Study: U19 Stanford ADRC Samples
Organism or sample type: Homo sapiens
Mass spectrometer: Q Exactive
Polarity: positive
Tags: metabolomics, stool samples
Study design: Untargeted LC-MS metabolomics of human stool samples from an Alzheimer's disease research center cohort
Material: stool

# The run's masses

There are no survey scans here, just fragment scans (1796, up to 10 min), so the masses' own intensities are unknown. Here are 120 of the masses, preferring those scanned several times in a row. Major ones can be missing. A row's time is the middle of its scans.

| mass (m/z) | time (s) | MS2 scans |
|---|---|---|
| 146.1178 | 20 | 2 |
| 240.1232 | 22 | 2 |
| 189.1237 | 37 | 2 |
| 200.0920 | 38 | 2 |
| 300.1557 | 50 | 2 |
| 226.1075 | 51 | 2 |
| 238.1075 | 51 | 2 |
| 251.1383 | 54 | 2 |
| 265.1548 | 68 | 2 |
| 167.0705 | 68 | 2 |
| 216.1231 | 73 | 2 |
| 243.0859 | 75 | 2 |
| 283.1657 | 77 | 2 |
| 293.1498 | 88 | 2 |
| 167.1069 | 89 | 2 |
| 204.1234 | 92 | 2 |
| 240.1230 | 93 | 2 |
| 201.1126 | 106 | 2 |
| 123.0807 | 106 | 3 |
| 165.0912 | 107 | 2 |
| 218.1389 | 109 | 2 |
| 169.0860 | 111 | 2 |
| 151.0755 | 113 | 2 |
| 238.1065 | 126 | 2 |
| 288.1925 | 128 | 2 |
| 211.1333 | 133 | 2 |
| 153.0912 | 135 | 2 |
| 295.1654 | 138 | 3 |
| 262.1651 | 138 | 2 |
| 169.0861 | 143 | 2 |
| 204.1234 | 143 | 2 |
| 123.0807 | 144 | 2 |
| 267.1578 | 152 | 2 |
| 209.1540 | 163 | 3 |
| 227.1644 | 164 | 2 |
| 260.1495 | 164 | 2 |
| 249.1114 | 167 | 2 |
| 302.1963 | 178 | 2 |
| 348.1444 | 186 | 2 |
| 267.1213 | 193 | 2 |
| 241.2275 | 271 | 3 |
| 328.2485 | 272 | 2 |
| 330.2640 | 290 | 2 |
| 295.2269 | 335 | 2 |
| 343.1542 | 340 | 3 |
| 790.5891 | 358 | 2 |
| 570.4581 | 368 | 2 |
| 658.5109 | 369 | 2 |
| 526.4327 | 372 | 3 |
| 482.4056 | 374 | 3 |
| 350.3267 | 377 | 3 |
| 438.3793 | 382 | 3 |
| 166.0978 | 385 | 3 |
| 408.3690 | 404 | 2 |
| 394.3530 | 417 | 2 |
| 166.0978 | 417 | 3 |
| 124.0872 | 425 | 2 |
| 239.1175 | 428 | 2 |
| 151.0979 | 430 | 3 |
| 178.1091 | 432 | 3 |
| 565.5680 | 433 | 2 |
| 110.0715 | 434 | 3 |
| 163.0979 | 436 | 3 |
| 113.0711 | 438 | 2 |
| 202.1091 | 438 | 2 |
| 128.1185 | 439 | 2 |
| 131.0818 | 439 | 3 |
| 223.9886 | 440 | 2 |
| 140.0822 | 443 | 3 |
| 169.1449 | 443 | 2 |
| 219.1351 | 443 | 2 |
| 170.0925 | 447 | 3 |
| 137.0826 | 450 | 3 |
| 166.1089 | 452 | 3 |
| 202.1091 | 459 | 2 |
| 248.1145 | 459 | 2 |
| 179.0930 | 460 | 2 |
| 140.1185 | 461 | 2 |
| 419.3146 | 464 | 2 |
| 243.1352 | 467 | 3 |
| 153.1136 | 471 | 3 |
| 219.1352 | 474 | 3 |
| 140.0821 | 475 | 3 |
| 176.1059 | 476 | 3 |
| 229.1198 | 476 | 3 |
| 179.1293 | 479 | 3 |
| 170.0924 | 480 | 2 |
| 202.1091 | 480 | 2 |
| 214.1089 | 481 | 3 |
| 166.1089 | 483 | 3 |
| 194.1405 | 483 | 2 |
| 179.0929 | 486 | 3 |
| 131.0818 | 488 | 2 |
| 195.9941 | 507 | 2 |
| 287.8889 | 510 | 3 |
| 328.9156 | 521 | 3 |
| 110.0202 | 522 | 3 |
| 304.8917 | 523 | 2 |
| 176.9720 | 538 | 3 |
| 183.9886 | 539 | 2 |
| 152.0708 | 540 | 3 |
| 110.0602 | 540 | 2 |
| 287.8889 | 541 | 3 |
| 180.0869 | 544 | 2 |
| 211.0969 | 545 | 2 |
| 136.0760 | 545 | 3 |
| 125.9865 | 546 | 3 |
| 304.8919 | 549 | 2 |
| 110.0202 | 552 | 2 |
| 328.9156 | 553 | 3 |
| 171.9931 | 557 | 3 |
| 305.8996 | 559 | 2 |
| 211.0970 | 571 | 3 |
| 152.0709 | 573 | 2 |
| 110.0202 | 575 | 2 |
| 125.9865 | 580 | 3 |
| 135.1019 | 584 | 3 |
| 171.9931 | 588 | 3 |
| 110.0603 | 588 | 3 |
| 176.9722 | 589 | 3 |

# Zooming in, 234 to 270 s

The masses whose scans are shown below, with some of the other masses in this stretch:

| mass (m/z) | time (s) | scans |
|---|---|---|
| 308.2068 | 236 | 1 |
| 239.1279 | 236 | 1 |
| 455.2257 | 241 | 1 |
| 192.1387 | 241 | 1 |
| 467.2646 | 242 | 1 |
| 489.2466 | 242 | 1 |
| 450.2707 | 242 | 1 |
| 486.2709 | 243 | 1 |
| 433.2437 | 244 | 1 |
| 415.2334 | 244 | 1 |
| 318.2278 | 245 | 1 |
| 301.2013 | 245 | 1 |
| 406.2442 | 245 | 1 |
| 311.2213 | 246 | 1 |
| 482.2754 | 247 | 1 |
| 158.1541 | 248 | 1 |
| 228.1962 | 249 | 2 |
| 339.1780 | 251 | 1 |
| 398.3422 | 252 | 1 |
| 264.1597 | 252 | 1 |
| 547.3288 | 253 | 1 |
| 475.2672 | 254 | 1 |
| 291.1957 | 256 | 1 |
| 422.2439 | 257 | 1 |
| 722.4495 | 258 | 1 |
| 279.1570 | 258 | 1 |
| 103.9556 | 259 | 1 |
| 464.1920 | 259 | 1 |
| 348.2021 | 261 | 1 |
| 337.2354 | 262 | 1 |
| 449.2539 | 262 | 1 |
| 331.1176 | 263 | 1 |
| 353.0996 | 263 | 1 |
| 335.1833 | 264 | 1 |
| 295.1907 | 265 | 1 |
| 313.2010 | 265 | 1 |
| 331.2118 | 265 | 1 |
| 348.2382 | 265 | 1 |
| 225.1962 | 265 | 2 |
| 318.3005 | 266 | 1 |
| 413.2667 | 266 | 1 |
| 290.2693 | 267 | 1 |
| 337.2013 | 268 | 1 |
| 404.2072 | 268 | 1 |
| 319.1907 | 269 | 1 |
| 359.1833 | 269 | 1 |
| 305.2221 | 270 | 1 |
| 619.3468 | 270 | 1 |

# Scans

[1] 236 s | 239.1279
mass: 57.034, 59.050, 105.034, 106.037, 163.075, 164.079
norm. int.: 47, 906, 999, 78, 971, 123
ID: Likely formula C13H18O4 ([M+H]+, ion C13H19O4+). Estimated probability 0.99.
Structure candidates for C13H18O4 [M+H]+, most likely first:
  1-(1-hydroxypropan-2-yloxy)propan-2-yl benzoate, CC(CO)OCC(C)OC(=O)c1ccccc1 5%
  3-(3-hydroxypropoxy)propyl benzoate, O=C(OCCCOCCCO)c1ccccc1 4%
  1-(2-hydroxypropoxy)propan-2-yl benzoate, CC(O)COCC(C)OC(=O)c1ccccc1 3%
  other 88%
Fragment ions:
  m/z 57.034 C3H5O+
  m/z 59.050 C3H7O+
  m/z 105.034 C7H5O+
  m/z 163.075 C10H11O2+

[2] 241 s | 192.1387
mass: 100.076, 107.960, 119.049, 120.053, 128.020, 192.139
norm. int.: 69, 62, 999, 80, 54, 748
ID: The ion is C12H18NO+. Estimated probability 1.00.
Fragment ions:
  m/z 100.076 C5H10NO+
  m/z 119.049 C8H7O+
  m/z 192.139 C12H18NO+ precursor

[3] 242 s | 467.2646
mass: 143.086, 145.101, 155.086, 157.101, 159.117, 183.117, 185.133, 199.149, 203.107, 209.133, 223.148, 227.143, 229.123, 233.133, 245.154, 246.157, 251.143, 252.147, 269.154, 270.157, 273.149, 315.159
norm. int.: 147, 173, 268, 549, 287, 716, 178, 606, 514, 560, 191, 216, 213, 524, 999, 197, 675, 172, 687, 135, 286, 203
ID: Likely formula C25H38O8 ([M+H]+, ion C25H39O8+). Estimated probability 0.96.
Fragment ions:
  m/z 143.086 C11H11+
  m/z 145.101 C11H13+
  m/z 155.086 C12H11+
  m/z 157.101 C12H13+
  m/z 159.117 C12H15+
  m/z 183.117 C14H15+
  m/z 185.133 C14H17+
  m/z 199.149 C15H19+
  m/z 203.107 C13H15O2+
  m/z 209.133 C16H17+
  m/z 223.148 C17H19+
  m/z 227.143 C16H19O+
  m/z 229.123 C15H17O2+
  m/z 233.133 C18H17+
  m/z 245.154 C16H21O2+
  m/z 251.143 C18H19O+
  m/z 273.149 C17H21O3+

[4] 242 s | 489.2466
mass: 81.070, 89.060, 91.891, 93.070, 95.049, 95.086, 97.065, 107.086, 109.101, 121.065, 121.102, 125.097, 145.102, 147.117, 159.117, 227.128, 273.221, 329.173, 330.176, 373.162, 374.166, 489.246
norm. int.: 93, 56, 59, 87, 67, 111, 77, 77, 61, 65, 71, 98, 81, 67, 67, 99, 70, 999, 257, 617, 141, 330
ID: Appears at about the same time as scan 3, and the two masses fit one molecule, C25H38O8, as [M+H]+ there and [M+Na]+ here. That would make the ion C25H38NaO8+.
Structure candidates for C25H38O8 [M+Na]+, most likely first:
  CCC(C)(C)C(=O)OC1CC(C(=O)O)C=C2C=CC(C)C(CCC(O)CC(O)CC(=O)O)C21 22%
  other 78%
Fragment ions:
  m/z 81.070 C6H9+
  m/z 89.060 C4H9O2+
  m/z 93.070 C7H9+
  m/z 95.049 C6H7O+
  m/z 95.086 C7H11+
  m/z 97.065 C6H9O+
  m/z 107.086 C8H11+
  m/z 109.101 C8H13+
  m/z 121.065 C8H9O+
  m/z 121.102 C9H13+
  m/z 125.097 C8H13O+
  m/z 145.102 C11H13+
  m/z 147.117 C11H15+
  m/z 159.117 C12H15+
  m/z 227.128 C12H19O4+
  m/z 273.221 C19H29O+
  m/z 329.173 C18H26NaO4+
  m/z 373.162 C19H26NaO6+
  m/z 489.246 C25H38NaO8+ precursor

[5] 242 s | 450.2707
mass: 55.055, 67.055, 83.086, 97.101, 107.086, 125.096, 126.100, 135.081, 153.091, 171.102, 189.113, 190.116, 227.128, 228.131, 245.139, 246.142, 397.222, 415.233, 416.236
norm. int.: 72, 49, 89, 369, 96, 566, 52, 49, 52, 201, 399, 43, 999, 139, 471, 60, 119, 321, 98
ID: Ion formula probably C21H40NO9+.
Fragment ions:
  m/z 55.055 C4H7+
  m/z 67.055 C5H7+
  m/z 83.086 C6H11+
  m/z 97.101 C7H13+
  m/z 107.086 C8H11+
  m/z 125.096 C8H13O+
  m/z 135.081 C9H11O+
  m/z 153.091 C9H13O2+
  m/z 171.102 C9H15O3+
  m/z 189.113 C9H17O4+
  m/z 227.128 C12H19O4+
  m/z 245.139 C12H21O5+
  m/z 397.222 C21H33O7+
  m/z 415.233 C21H35O8+

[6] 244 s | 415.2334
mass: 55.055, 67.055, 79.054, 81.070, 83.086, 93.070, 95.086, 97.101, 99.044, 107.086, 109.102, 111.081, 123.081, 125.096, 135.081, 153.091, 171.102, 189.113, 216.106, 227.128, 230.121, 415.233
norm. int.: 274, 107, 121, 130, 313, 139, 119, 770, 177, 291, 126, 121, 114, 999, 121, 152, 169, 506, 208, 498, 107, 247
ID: The ion is C21H35O8+. Estimated probability 0.94.
Fragment ions:
  m/z 55.055 C4H7+
  m/z 67.055 C5H7+
  m/z 79.054 C6H7+
  m/z 81.070 C6H9+
  m/z 83.086 C6H11+
  m/z 93.070 C7H9+
  m/z 95.086 C7H11+
  m/z 97.101 C7H13+
  m/z 99.044 C5H7O2+
  m/z 107.086 C8H11+
  m/z 109.102 C8H13+
  m/z 111.081 C7H11O+
  m/z 123.081 C8H11O+
  m/z 125.096 C8H13O+
  m/z 135.081 C9H11O+
  m/z 153.091 C9H13O2+
  m/z 171.102 C9H15O3+
  m/z 189.113 C9H17O4+
  m/z 227.128 C12H19O4+
  m/z 415.233 C21H35O8+ precursor

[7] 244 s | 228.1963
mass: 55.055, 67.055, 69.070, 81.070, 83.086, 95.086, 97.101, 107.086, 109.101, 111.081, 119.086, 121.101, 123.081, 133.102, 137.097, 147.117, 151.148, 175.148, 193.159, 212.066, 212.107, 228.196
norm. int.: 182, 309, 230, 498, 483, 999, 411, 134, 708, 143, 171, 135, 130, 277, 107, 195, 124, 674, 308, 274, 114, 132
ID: The ion is C13H26NO2+. Estimated probability 1.00.
Fragment ions:
  m/z 55.055 C4H7+
  m/z 67.055 C5H7+
  m/z 69.070 C5H9+
  m/z 81.070 C6H9+
  m/z 83.086 C6H11+
  m/z 95.086 C7H11+
  m/z 97.101 C7H13+
  m/z 107.086 C8H11+
  m/z 109.101 C8H13+
  m/z 111.081 C7H11O+
  m/z 119.086 C9H11+
  m/z 121.101 C9H13+
  m/z 123.081 C8H11O+
  m/z 133.102 C10H13+
  m/z 147.117 C11H15+
  m/z 151.148 C11H19+
  m/z 175.148 C13H19+
  m/z 193.159 C13H21O+
  m/z 228.196 C13H26NO2+ precursor

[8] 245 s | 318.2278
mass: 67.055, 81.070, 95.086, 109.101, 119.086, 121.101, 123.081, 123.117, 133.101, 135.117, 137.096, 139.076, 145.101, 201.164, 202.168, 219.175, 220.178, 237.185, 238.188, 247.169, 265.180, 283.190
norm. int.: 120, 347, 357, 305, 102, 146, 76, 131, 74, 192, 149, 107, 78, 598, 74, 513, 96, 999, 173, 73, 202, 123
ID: Likely formula C16H28O5 ([M+NH4]+, ion C16H32NO5+). Estimated probability 0.99.
Fragment ions:
  m/z 67.055 C5H7+
  m/z 81.070 C6H9+
  m/z 95.086 C7H11+
  m/z 109.101 C8H13+
  m/z 119.086 C9H11+
  m/z 121.101 C9H13+
  m/z 123.081 C8H11O+
  m/z 123.117 C9H15+
  m/z 133.101 C10H13+
  m/z 135.117 C10H15+
  m/z 137.096 C9H13O+
  m/z 139.076 C8H11O2+
  m/z 145.101 C11H13+
  m/z 201.164 C15H21+
  m/z 219.175 C15H23O+
  m/z 237.185 C15H25O2+
  m/z 247.169 C16H23O2+
  m/z 265.180 C16H25O3+
  m/z 283.190 C16H27O4+

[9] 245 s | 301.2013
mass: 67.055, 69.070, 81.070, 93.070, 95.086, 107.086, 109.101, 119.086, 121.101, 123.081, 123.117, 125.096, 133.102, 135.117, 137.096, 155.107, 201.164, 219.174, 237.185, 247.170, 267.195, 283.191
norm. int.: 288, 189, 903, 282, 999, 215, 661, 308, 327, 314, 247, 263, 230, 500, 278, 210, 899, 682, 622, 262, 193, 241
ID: Comes out with scan 8, and the two masses fit one molecule, C16H28O5, as [M+NH4]+ there and [M+H]+ here. The ion is then C16H29O5+.
Fragment ions:
  m/z 67.055 C5H7+
  m/z 69.070 C5H9+
  m/z 81.070 C6H9+
  m/z 93.070 C7H9+
  m/z 95.086 C7H11+
  m/z 107.086 C8H11+
  m/z 109.101 C8H13+
  m/z 119.086 C9H11+
  m/z 121.101 C9H13+
  m/z 123.081 C8H11O+
  m/z 123.117 C9H15+
  m/z 133.102 C10H13+
  m/z 135.117 C10H15+
  m/z 137.096 C9H13O+
  m/z 155.107 C9H15O2+
  m/z 201.164 C15H21+
  m/z 219.174 C15H23O+
  m/z 237.185 C15H25O2+
  m/z 247.170 C16H23O2+
  m/z 283.191 C16H27O4+

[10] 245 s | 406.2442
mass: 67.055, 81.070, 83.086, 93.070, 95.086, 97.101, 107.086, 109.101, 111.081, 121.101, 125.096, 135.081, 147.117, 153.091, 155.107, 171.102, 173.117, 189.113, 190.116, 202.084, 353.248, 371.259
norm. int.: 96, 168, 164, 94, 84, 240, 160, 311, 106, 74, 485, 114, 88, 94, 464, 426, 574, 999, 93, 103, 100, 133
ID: Likely formula C19H32O8 ([M+NH4]+, ion C19H36NO8+). Estimated probability 0.95.
Structure candidates for C19H32O8 [M+NH4]+, most likely first:
  9-(8-carboxyoctanoyloxymethoxy)-9-oxononanoic acid, O=C(O)CCCCCCCC(=O)OCOC(=O)CCCCCCCC(=O)O 20%
  O=C(O)CCCCCCCC(=O)OC(CCCCCCCC(=O)O)C(=O)O (in silico) 3%
  other 77%
Fragment ions:
  m/z 67.055 C5H7+
  m/z 81.070 C6H9+
  m/z 83.086 C6H11+
  m/z 93.070 C7H9+
  m/z 95.086 C7H11+
  m/z 97.101 C7H13+
  m/z 107.086 C8H11+
  m/z 109.101 C8H13+
  m/z 111.081 C7H11O+
  m/z 121.101 C9H13+
  m/z 125.096 C8H13O+
  m/z 135.081 C9H11O+
  m/z 147.117 C11H15+
  m/z 153.091 C9H13O2+
  m/z 155.107 C9H15O2+
  m/z 171.102 C9H15O3+
  m/z 173.117 C9H17O3+
  m/z 189.113 C9H17O4+

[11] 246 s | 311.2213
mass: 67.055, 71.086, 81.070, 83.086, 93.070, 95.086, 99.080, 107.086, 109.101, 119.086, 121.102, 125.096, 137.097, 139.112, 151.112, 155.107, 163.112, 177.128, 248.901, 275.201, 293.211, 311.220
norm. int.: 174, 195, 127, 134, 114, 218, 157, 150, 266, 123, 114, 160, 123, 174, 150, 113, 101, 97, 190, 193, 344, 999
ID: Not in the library, but it fragments like FA 18:3;O offset by +15.9949 = +O. So [M+H]+ of C18H30O4. The formula is firmer than the structure.
Fragment ions:
  m/z 67.055 C5H7+
  m/z 71.086 C5H11+
  m/z 81.070 C6H9+
  m/z 83.086 C6H11+
  m/z 93.070 C7H9+
  m/z 95.086 C7H11+
  m/z 99.080 C6H11O+
  m/z 107.086 C8H11+
  m/z 109.101 C8H13+
  m/z 119.086 C9H11+
  m/z 121.102 C9H13+
  m/z 125.096 C8H13O+
  m/z 137.097 C9H13O+
  m/z 139.112 C9H15O+
  m/z 151.112 C10H15O+
  m/z 163.112 C11H15O+
  m/z 177.128 C12H17O+
  m/z 293.211 C18H29O3+
  m/z 311.220 C18H31O4+ precursor

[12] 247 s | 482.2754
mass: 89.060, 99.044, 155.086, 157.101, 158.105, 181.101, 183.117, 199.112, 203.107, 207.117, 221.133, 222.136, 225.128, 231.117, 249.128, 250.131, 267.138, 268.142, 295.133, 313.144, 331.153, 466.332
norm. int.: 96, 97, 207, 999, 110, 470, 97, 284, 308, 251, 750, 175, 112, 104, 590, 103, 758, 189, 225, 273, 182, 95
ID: Likely formula C25H36O8 ([M+NH4]+, ion C25H40NO8+). Estimated probability 0.98.
Fragment ions:
  m/z 89.060 C4H9O2+
  m/z 99.044 C5H7O2+
  m/z 155.086 C12H11+
  m/z 157.101 C12H13+
  m/z 181.101 C14H13+
  m/z 183.117 C14H15+
  m/z 199.112 C14H15O+
  m/z 203.107 C13H15O2+
  m/z 207.117 C16H15+
  m/z 221.133 C17H17+
  m/z 225.128 C16H17O+
  m/z 231.117 C18H15+
  m/z 249.128 C18H17O+

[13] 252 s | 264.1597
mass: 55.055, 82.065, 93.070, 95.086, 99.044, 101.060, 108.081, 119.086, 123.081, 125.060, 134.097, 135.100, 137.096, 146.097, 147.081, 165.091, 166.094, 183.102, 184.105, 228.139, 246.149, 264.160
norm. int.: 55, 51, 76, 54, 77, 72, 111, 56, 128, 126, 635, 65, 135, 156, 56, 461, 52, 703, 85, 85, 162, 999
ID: The ion is C15H22NO3+. Estimated probability 0.99.
Fragment ions:
  m/z 55.055 C4H7+
  m/z 82.065 C5H8N+
  m/z 93.070 C7H9+
  m/z 95.086 C7H11+
  m/z 99.044 C5H7O2+
  m/z 101.060 C5H9O2+
  m/z 108.081 C7H10N+
  m/z 119.086 C9H11+
  m/z 123.081 C8H11O+
  m/z 125.060 C7H9O2+
  m/z 134.097 C9H12N+
  m/z 137.096 C9H13O+
  m/z 146.097 C10H12N+
  m/z 147.081 C10H11O+
  m/z 165.091 C10H13O2+
  m/z 183.102 C10H15O3+
  m/z 228.139 C15H18NO+
  m/z 246.149 C15H20NO2+
  m/z 264.160 C15H22NO3+ precursor

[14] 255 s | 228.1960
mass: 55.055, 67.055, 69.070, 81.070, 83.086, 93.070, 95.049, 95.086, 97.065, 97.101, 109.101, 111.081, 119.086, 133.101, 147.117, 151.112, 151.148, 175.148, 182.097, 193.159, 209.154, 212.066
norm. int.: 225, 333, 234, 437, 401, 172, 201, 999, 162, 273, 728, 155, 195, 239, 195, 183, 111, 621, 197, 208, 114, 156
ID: The ion is C13H26NO2+. Estimated probability 1.00.
Fragment ions:
  m/z 55.055 C4H7+
  m/z 67.055 C5H7+
  m/z 69.070 C5H9+
  m/z 81.070 C6H9+
  m/z 83.086 C6H11+
  m/z 93.070 C7H9+
  m/z 95.049 C6H7O+
  m/z 95.086 C7H11+
  m/z 97.065 C6H9O+
  m/z 97.101 C7H13+
  m/z 109.101 C8H13+
  m/z 111.081 C7H11O+
  m/z 119.086 C9H11+
  m/z 133.101 C10H13+
  m/z 147.117 C11H15+
  m/z 151.112 C10H15O+
  m/z 151.148 C11H19+
  m/z 175.148 C13H19+
  m/z 193.159 C13H21O+

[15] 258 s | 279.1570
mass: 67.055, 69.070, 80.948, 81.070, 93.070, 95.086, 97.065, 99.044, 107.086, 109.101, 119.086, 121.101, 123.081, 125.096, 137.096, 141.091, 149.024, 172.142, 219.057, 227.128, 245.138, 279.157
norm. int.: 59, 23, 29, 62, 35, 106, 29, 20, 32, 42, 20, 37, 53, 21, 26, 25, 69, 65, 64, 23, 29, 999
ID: The ion is C14H24NaO4+. Another ion of the same compound would help confirm this. Estimated probability 0.95.
Fragment ions:
  m/z 67.055 C5H7+
  m/z 69.070 C5H9+
  m/z 81.070 C6H9+
  m/z 93.070 C7H9+
  m/z 95.086 C7H11+
  m/z 97.065 C6H9O+
  m/z 99.044 C5H7O2+
  m/z 107.086 C8H11+
  m/z 109.101 C8H13+
  m/z 119.086 C9H11+
  m/z 121.101 C9H13+
  m/z 123.081 C8H11O+
  m/z 125.096 C8H13O+
  m/z 137.096 C9H13O+
  m/z 141.091 C8H13O2+
  m/z 227.128 C12H19O4+
  m/z 279.157 C14H24NaO4+ precursor

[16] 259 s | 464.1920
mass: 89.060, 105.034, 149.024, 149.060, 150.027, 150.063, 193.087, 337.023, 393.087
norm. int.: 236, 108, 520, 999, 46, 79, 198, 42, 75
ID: Likely formula C23H26O9 ([M+NH4]+, ion C23H30NO9+). Estimated probability 0.97.
Structure candidates for C23H26O9 [M+NH4]+, most likely first:
  O=C(OCCOCCOC(=O)c1ccccc1C(=O)OCCOCCO)c1ccccc1 (in silico) 23%
  other 77%
Fragment ions:
  m/z 89.060 C4H9O2+
  m/z 105.034 C7H5O+
  m/z 149.024 C8H5O3+
  m/z 149.060 C9H9O2+
  m/z 193.087 C11H13O3+

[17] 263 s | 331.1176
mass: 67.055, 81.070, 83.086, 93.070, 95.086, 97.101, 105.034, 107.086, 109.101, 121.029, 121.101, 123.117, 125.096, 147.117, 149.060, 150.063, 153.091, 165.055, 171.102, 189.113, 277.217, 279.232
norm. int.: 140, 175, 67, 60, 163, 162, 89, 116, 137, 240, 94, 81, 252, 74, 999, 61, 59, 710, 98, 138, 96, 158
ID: Likely formula C18H18O6 ([M+H]+, ion C18H19O6+). Estimated probability 0.94.
Structure candidates for C18H18O6 [M+H]+, most likely first:
  O=C(OCCOCCOC(=O)c1ccc(O)cc1)c1ccccc1 (in silico) 15%
  O=C(OCCOCCOC(=O)c1ccccc1O)c1ccccc1 (in silico) 3%
  other 82%
Fragment ions:
  m/z 67.055 C5H7+
  m/z 81.070 C6H9+
  m/z 83.086 C6H11+
  m/z 93.070 C7H9+
  m/z 95.086 C7H11+
  m/z 97.101 C7H13+
  m/z 105.034 C7H5O+
  m/z 107.086 C8H11+
  m/z 109.101 C8H13+
  m/z 121.029 C7H5O2+
  m/z 121.101 C9H13+
  m/z 125.096 C8H13O+
  m/z 147.117 C11H15+
  m/z 149.060 C9H9O2+
  m/z 153.091 C9H13O2+
  m/z 165.055 C9H9O3+

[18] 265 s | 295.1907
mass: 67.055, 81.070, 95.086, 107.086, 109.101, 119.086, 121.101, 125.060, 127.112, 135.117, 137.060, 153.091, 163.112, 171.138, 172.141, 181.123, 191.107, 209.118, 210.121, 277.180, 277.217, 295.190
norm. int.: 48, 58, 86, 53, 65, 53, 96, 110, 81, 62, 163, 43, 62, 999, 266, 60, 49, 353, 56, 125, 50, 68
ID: The ion is C17H27O4+. Estimated probability 0.99.
Fragment ions:
  m/z 67.055 C5H7+
  m/z 81.070 C6H9+
  m/z 95.086 C7H11+
  m/z 107.086 C8H11+
  m/z 109.101 C8H13+
  m/z 119.086 C9H11+
  m/z 121.101 C9H13+
  m/z 125.060 C7H9O2+
  m/z 127.112 C8H15O+
  m/z 135.117 C10H15+
  m/z 137.060 C8H9O2+
  m/z 153.091 C9H13O2+
  m/z 163.112 C11H15O+
  m/z 171.138 C10H19O2+
  m/z 181.123 C11H17O2+
  m/z 191.107 C12H15O2+
  m/z 209.118 C12H17O3+
  m/z 277.180 C17H25O3+
  m/z 295.190 C17H27O4+ precursor

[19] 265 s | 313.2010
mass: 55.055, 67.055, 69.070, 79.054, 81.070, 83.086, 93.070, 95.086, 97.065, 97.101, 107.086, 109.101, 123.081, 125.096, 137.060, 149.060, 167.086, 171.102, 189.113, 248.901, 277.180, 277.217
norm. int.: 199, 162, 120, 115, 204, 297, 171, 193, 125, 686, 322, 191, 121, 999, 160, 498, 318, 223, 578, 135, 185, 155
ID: Ion formula probably C17H29O5+. Estimated probability 0.77.
Fragment ions:
  m/z 55.055 C4H7+
  m/z 67.055 C5H7+
  m/z 69.070 C5H9+
  m/z 79.054 C6H7+
  m/z 81.070 C6H9+
  m/z 83.086 C6H11+
  m/z 93.070 C7H9+
  m/z 95.086 C7H11+
  m/z 97.065 C6H9O+
  m/z 97.101 C7H13+
  m/z 107.086 C8H11+
  m/z 109.101 C8H13+
  m/z 123.081 C8H11O+
  m/z 125.096 C8H13O+
  m/z 137.060 C8H9O2+
  m/z 149.060 C9H9O2+
  m/z 167.086 C13H11+
  m/z 171.102 C9H15O3+
  m/z 189.113 C9H17O4+
  m/z 277.180 C17H25O3+

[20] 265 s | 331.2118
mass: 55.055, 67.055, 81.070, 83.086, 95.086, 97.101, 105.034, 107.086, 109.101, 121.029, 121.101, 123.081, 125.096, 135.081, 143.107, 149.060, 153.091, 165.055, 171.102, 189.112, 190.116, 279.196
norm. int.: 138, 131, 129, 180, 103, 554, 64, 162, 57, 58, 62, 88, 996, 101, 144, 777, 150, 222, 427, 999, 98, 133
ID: Likely formula C17H30O6 ([M+H]+, ion C17H31O6+). Estimated probability 0.72.
Fragment ions:
  m/z 55.055 C4H7+
  m/z 67.055 C5H7+
  m/z 81.070 C6H9+
  m/z 83.086 C6H11+
  m/z 95.086 C7H11+
  m/z 97.101 C7H13+
  m/z 105.034 C7H5O+
  m/z 107.086 C8H11+
  m/z 109.101 C8H13+
  m/z 121.029 C7H5O2+
  m/z 121.101 C9H13+
  m/z 123.081 C8H11O+
  m/z 125.096 C8H13O+
  m/z 135.081 C9H11O+
  m/z 143.107 C8H15O2+
  m/z 149.060 C9H9O2+
  m/z 153.091 C9H13O2+
  m/z 165.055 C9H9O3+
  m/z 171.102 C9H15O3+
  m/z 189.112 C9H17O4+

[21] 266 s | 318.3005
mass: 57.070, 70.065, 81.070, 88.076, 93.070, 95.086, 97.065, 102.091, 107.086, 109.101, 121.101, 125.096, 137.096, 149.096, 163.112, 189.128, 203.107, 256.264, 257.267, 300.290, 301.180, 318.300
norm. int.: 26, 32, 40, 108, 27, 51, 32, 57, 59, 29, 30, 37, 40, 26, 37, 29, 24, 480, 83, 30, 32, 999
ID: The ion is C18H40NO3+. Estimated probability 0.91.
Fragment ions:
  m/z 57.070 C4H9+
  m/z 70.065 C4H8N+
  m/z 81.070 C6H9+
  m/z 88.076 C4H10NO+
  m/z 93.070 C7H9+
  m/z 95.086 C7H11+
  m/z 97.065 C6H9O+
  m/z 102.091 C5H12NO+
  m/z 107.086 C8H11+
  m/z 109.101 C8H13+
  m/z 121.101 C9H13+
  m/z 125.096 C8H13O+
  m/z 137.096 C9H13O+
  m/z 256.264 C16H34NO+
  m/z 300.290 C18H38NO2+
  m/z 318.300 C18H40NO3+ precursor

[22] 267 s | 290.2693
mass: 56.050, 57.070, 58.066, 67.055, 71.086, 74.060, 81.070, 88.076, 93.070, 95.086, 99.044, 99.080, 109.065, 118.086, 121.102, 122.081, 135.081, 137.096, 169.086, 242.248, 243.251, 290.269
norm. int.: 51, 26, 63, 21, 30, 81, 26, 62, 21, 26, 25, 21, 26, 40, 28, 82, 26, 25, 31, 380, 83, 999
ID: The ion is C16H36NO3+. Estimated probability 0.99. Likely class: Organonitrogen compounds.
Fragment ions:
  m/z 56.050 C3H6N+
  m/z 57.070 C4H9+
  m/z 58.066 C3H8N+
  m/z 67.055 C5H7+
  m/z 71.086 C5H11+
  m/z 74.060 C3H8NO+
  m/z 81.070 C6H9+
  m/z 88.076 C4H10NO+
  m/z 93.070 C7H9+
  m/z 95.086 C7H11+
  m/z 99.044 C5H7O2+
  m/z 99.080 C6H11O+
  m/z 109.065 C7H9O+
  m/z 118.086 C5H12NO2+
  m/z 121.102 C9H13+
  m/z 122.081 C4H12NO3+
  m/z 137.096 C9H13O+
  m/z 242.248 C15H32NO+
  m/z 290.269 C16H36NO3+ precursor

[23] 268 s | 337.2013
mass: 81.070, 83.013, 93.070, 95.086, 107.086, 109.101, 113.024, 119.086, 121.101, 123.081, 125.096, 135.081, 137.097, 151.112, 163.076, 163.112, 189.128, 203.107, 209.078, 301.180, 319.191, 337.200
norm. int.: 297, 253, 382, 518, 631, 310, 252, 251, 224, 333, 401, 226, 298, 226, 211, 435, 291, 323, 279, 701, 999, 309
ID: The ion is C19H29O5+. Estimated probability 1.00.
Fragment ions:
  m/z 81.070 C6H9+
  m/z 83.013 C4H3O2+
  m/z 93.070 C7H9+
  m/z 95.086 C7H11+
  m/z 107.086 C8H11+
  m/z 109.101 C8H13+
  m/z 113.024 C5H5O3+
  m/z 119.086 C9H11+
  m/z 121.101 C9H13+
  m/z 123.081 C8H11O+
  m/z 125.096 C8H13O+
  m/z 135.081 C9H11O+
  m/z 137.097 C9H13O+
  m/z 151.112 C10H15O+
  m/z 163.076 C10H11O2+
  m/z 163.112 C11H15O+
  m/z 189.128 C13H17O+
  m/z 203.107 C13H15O2+
  m/z 301.180 C19H25O3+
  m/z 319.191 C19H27O4+
  m/z 337.200 C19H29O5+ precursor

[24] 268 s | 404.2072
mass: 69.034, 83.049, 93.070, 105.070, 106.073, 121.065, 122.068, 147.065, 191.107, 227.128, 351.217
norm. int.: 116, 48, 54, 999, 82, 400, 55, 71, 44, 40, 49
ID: Likely formula C22H26O6 ([M+NH4]+, ion C22H30NO6+). Estimated probability 0.94.
Structure candidates for C22H26O6 [M+NH4]+, most likely first:
  Cc1ccc(C2OC3COC(c4ccc(C)cc4)OC3C(C(O)CO)O2)cc1 47%
  Cc1ccc(C2OCC(C(O)C(O)C3COC(c4ccc(C)cc4)O3)O2)cc1 9%
  Cc1ccccc1C1OC2COC(c3ccccc3C)OC2C(C(O)CO)O1 4%
  Cc1ccc(C2OCC(C3OC(c4ccc(C)cc4)OC3C(O)CO)O2)cc1 3%
  other 37%
Fragment ions:
  m/z 69.034 C4H5O+
  m/z 83.049 C5H7O+
  m/z 93.070 C7H9+
  m/z 105.070 C8H9+
  m/z 121.065 C8H9O+
  m/z 147.065 C6H11O4+
  m/z 191.107 C12H15O2+
  m/z 227.128 C12H19O4+

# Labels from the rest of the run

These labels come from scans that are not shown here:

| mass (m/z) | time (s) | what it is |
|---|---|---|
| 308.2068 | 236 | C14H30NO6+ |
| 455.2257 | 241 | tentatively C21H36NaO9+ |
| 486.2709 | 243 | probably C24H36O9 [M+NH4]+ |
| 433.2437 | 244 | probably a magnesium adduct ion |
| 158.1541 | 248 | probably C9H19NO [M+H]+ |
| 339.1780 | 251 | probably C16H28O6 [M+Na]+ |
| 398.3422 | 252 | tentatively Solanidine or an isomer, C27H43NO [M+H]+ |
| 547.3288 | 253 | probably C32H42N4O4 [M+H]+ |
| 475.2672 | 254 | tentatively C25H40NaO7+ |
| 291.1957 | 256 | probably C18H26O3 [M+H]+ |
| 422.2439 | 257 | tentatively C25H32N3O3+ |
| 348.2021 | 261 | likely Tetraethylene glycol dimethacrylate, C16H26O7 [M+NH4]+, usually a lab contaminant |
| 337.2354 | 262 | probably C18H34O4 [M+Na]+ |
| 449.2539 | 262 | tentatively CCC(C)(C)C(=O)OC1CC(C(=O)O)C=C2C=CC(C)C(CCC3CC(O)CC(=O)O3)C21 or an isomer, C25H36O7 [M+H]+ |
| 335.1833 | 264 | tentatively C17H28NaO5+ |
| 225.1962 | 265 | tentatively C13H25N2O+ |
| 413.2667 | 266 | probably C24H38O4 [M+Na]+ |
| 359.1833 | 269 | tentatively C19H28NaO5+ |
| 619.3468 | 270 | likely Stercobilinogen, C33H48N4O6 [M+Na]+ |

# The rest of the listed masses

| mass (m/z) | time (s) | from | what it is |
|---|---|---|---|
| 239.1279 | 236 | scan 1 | probably C13H18O4 [M+H]+ |
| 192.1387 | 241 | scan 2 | C12H18NO+ |
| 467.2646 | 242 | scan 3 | probably C25H38O8 [M+H]+ |
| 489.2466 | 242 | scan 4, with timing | probably [M+Na]+ of the molecule that gives 467.2646 (C25H38O8) |
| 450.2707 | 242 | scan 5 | tentatively C21H40NO9+ |
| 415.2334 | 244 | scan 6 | C21H35O8+ |
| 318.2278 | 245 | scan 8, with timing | probably [M+NH4]+ of the molecule that gives 301.2013 (C16H28O5) |
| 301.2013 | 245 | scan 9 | probably C16H28O5 [M+H]+ |
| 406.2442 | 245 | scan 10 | probably C19H32O8 [M+NH4]+ |
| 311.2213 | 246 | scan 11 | probably C18H30O4 [M+H]+ |
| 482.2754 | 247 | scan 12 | probably C25H36O8 [M+NH4]+ |
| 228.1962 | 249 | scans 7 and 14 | C13H26NO2+ |
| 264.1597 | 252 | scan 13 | C15H22NO3+ |
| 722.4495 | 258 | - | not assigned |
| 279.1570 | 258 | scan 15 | probably C14H24NaO4+ |
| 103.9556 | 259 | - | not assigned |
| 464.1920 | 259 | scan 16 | probably C23H26O9 [M+NH4]+ |
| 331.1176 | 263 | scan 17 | probably C18H18O6 [M+H]+ |
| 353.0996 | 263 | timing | probably [M+Na]+ of the molecule that gives 331.1176 (C18H18O6) |
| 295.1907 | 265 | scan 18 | C17H27O4+ |
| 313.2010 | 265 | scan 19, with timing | probably [M+H-H2O]+ of the molecule that gives 331.2118 (C17H30O6) |
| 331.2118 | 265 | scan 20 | probably C17H30O6 [M+H]+ |
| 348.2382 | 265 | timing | probably [M+NH4]+ of the molecule that gives 331.2118 (C17H30O6) |
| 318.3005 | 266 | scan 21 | C18H40NO3+ |
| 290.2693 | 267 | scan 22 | C16H36NO3+ |
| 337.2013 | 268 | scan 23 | C19H29O5+ |
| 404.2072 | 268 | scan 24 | probably C22H26O6 [M+NH4]+ |
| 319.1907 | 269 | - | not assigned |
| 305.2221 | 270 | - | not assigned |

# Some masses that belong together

- At 242 s, 2 masses probably come from one molecule, C25H38O8: 467.2646 [M+H]+ and 489.2466 [M+Na]+.
- At 245 s, 2 masses probably come from one molecule, C16H28O5: 301.2013 [M+H]+ and 318.2278 [M+NH4]+.
- At 263 s, 2 masses probably come from one molecule, C18H18O6: 331.1176 [M+H]+ and 353.0996 [M+Na]+.
- At 265 s, 3 masses probably come from one molecule, C17H30O6: 331.2118 [M+H]+, 348.2382 [M+NH4]+ and 313.2010 [M+H-H2O]+.